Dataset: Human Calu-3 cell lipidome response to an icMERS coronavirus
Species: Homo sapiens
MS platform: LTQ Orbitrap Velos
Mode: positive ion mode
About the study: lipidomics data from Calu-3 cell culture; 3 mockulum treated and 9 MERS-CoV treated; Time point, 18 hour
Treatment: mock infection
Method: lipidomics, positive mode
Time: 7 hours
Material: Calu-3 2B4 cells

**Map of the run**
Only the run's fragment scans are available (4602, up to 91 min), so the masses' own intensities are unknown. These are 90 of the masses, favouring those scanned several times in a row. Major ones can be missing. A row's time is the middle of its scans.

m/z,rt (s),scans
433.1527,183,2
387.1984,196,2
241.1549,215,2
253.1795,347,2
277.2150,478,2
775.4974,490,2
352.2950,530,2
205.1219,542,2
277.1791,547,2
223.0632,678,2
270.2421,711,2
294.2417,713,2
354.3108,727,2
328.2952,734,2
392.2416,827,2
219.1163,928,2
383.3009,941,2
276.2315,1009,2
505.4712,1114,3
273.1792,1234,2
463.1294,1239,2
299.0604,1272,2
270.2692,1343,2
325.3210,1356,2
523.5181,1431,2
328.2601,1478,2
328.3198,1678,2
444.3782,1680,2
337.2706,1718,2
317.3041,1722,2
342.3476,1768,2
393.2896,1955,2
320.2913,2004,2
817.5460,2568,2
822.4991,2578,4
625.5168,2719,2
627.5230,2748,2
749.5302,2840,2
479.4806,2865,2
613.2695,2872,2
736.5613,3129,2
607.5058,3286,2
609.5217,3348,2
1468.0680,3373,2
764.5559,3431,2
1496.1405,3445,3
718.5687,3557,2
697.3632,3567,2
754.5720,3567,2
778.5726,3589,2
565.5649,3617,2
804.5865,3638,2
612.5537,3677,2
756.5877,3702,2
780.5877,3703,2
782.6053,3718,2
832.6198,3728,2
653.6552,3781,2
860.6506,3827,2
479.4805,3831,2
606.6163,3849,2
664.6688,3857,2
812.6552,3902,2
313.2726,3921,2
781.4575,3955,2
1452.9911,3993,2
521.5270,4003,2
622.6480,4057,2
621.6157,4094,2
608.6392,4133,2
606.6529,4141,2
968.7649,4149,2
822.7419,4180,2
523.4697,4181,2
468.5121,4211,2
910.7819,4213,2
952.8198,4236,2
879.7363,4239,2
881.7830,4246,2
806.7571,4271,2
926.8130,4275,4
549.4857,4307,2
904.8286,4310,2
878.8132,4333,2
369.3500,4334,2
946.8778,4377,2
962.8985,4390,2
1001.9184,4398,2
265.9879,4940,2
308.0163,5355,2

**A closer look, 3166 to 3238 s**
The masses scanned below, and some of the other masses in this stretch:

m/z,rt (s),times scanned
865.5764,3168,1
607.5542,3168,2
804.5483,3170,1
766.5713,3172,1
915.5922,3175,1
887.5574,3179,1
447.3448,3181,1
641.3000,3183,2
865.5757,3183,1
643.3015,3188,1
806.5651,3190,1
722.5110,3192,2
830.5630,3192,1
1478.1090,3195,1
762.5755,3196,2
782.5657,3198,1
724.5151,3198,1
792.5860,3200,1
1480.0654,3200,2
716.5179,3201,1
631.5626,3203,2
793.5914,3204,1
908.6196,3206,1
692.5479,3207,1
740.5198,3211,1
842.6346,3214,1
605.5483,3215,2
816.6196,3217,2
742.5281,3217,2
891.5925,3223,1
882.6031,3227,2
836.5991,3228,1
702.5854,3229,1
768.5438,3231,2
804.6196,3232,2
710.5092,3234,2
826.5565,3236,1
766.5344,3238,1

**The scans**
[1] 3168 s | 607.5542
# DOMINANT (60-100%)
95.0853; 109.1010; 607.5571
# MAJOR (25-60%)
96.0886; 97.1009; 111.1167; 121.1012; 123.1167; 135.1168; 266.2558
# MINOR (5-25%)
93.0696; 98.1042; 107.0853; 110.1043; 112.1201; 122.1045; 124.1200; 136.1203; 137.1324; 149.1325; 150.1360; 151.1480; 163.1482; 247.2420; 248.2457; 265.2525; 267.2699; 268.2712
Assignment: Tentative formulas, best first: C41H71N2O+ 0.25. Low-mass fragments fit 163.1482 C12H19+, 151.1480 C11H19+, 149.1325 C11H17+, 137.1324 C10H17+, 135.1168 C10H15+, 123.1167 C9H15+, 121.1012 C9H13+, 111.1167 C8H15+, 109.1010 C8H13+, 107.0853 C8H11+, 97.1009 C7H13+, 95.0853 C7H11+, 93.0696 C7H9+.

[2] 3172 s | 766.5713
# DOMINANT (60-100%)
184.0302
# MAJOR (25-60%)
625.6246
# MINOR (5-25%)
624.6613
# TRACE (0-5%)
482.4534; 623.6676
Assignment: Tentative composition C44H81NO7P+.

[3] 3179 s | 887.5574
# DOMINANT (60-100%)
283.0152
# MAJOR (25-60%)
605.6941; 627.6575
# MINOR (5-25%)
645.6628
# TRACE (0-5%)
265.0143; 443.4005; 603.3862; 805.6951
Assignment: Tentative composition C45H85NaO13P+.

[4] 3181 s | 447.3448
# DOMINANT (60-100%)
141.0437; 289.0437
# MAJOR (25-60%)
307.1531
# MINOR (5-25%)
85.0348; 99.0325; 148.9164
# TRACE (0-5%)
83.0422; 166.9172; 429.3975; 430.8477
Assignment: Tentative composition C28H47O4+. This scan alone may not settle the call. Much of the strong signal is not assigned to this ion.

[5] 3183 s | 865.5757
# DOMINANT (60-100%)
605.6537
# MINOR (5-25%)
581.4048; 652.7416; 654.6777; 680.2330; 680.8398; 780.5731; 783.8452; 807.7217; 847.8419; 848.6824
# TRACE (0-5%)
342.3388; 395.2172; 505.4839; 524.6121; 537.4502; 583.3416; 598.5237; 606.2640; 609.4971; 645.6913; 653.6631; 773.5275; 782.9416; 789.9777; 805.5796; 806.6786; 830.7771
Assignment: Tentative composition C45H86O13P+. Another ion of the same compound would help confirm this.

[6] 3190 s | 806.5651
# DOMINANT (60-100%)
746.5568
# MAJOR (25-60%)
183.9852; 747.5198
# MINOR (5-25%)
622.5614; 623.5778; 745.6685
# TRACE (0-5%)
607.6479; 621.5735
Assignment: Tentative composition C46H81NO8P+. This scan alone may not settle the call.

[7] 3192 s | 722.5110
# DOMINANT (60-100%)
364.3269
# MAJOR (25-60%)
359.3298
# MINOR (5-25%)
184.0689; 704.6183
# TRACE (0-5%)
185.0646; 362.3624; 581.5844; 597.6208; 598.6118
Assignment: Ion formula C41H73NO7P+; adduct and structure open. This scan alone may not settle the call.
Fragment ions: 359.3298 = C25H43O+

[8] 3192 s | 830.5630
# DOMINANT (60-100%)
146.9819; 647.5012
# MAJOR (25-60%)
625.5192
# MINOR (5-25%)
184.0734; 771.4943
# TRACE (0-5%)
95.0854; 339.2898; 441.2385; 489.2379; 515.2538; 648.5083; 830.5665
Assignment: C46H82NNaO8P+; most likely C46H82NO8P as [M+Na]+. No structure assigned.
Fragment ions: 146.9819 = C2H5NaO4P+; 515.2538 = C27H41NaO6P+; 771.4943 = C43H73NaO8P+ loss of C3H9N; 830.5665 = C46H82NNaO8P+ (precursor)

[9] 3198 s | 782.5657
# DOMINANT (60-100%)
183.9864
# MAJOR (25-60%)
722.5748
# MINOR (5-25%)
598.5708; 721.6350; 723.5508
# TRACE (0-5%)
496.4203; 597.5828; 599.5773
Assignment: Tentative composition C44H81NO8P+.

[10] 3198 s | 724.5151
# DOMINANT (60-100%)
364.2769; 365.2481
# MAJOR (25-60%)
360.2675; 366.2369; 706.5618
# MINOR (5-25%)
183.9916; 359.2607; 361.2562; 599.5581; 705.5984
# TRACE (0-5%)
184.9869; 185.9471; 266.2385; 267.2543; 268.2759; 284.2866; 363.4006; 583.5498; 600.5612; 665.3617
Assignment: Tentative composition C41H73NO7P+. The selected precursor is its M+2 isotope peak.

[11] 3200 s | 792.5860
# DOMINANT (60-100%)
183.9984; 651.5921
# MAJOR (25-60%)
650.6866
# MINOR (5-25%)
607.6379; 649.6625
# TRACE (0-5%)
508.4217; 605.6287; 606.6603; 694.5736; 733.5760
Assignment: Tentative composition C46H83NO7P+. This scan alone may not settle the call.

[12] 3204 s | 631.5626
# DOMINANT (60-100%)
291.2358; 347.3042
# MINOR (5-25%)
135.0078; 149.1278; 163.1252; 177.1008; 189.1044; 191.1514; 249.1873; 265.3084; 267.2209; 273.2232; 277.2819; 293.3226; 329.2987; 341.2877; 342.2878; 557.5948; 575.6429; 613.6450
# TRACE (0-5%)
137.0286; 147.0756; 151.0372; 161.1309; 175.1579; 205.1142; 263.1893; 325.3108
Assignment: Ion formula C41H75O4+; adduct and structure open. This scan alone may not settle the call.

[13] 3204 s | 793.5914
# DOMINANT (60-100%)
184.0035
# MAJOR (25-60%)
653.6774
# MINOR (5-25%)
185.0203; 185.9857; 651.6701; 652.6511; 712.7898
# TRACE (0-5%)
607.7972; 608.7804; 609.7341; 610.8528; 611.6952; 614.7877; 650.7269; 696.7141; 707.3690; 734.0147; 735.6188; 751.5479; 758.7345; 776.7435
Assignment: A weak lead: PC 38:4, C46H84NO8P, [M+H-H2O]+. The selected precursor is its M+1 isotope peak.

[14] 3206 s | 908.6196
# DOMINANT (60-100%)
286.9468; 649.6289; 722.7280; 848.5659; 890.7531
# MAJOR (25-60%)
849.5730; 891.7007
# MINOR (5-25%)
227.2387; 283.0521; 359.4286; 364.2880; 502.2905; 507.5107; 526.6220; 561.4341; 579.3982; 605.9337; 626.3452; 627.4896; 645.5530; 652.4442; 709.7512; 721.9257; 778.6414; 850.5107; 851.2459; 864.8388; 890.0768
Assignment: Tentative composition C47H91NO13P+.
Fragment ions: 283.0521 = C16H12O3P+; 561.4341 = C31H61O8+; 649.6289 = C46H81O+; 778.6414 = C43H88NO10+; 848.5659 = C44H83NO12P+ loss of C3H8O; 849.5730 = C44H84NO12P+•

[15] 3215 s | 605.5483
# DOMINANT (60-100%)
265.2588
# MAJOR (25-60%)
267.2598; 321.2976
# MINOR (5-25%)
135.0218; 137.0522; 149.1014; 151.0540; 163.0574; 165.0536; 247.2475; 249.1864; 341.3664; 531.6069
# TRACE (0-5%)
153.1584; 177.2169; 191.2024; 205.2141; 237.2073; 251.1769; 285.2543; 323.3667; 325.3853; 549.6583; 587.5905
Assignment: Tentative composition C39H73O4+.

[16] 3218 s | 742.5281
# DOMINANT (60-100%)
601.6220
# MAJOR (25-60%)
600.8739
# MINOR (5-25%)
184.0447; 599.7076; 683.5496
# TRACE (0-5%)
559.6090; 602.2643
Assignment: Tentative composition C41H75NO8P+. The selected precursor is its M+2 isotope peak.

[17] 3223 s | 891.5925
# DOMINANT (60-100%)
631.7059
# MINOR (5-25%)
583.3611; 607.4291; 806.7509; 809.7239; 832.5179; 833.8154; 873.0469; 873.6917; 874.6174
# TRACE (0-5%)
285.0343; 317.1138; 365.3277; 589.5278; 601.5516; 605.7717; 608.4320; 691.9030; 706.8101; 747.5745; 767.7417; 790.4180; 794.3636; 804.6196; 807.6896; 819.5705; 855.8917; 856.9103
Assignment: Tentative composition C47H88O13P+. Another ion of the same compound would help confirm this. Much of the strong signal is not assigned to this ion.

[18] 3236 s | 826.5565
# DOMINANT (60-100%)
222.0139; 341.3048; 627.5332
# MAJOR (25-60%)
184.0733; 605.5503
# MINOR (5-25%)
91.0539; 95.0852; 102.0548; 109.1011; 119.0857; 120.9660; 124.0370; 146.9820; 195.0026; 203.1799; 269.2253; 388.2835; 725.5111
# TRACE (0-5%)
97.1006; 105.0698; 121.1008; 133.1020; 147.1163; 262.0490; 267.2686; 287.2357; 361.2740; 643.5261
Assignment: C45H81NO10P+; most likely C45H80NO10P as [M+H]+. No structure assigned. This scan alone may not settle the call.
Structure candidates for C45H80NO10P [M+H]+, most likely first: 0.20 CCCCCC=CCC=CCC=CCC=CCCCC(=O)OC(COC(=O)CCCCCCCCCCCCCCCCC)COP(=O)(O)OCCNCC(=O)O; 0.80 other
Fragment ions: 91.0539 = C7H7+; 95.0852 = C7H11+; 97.1006 = C7H13+; 102.0548 = C4H8NO2+; 109.1011 = C8H13+; 119.0857 = C9H11+; 121.1008 = C9H13+; 147.1163 = C11H15+; 184.0733 = C5H15NO4P+; 203.1799 = C15H23+; 267.2686 = C18H35O+; 341.3048 = C21H41O3+; 361.2740 = C23H37O3+; 388.2835 = C24H38NO3+; 605.5503 = C39H73O4+; 627.5332 = C41H71O4+; 725.5111 = C41H74O8P+

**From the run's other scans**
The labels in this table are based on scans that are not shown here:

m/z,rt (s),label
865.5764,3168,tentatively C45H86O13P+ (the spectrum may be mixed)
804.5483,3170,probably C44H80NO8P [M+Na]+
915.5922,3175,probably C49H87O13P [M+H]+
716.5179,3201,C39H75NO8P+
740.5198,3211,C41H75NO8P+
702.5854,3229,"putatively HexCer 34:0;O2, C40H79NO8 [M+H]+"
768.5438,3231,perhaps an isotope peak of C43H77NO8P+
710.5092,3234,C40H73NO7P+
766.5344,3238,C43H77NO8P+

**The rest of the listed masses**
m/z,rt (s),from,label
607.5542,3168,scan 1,unassigned
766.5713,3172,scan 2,tentatively C44H81NO7P+
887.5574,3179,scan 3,tentatively C45H85NaO13P+
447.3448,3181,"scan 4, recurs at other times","tentatively C28H47O4+ (the spectrum may be mixed) (perhaps background, or a peak's tail)"
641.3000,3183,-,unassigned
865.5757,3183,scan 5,tentatively C45H86O13P+
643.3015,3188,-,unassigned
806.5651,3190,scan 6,tentatively C46H81NO8P+
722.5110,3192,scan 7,probably C41H73NO7P+
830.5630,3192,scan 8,probably C46H82NO8P [M+Na]+
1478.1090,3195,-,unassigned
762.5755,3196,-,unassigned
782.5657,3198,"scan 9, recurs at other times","tentatively C44H81NO8P+ (perhaps background, or a peak's tail)"
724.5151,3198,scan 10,perhaps an isotope peak of C41H73NO7P+
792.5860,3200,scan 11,tentatively C46H83NO7P+
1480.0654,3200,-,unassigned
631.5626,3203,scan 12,probably C41H75O4+
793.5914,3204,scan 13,perhaps an isotope peak of C46H83NO7P+
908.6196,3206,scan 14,tentatively C47H91NO13P+
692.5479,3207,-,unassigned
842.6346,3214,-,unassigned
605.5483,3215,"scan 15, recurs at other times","tentatively C39H73O4+ (perhaps background, or a peak's tail)"
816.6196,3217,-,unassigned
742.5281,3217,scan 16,perhaps an isotope peak of C41H75NO8P+
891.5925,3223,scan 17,tentatively C47H88O13P+ (the spectrum may be mixed)
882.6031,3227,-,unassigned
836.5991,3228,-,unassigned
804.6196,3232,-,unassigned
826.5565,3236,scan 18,probably C45H80NO10P [M+H]+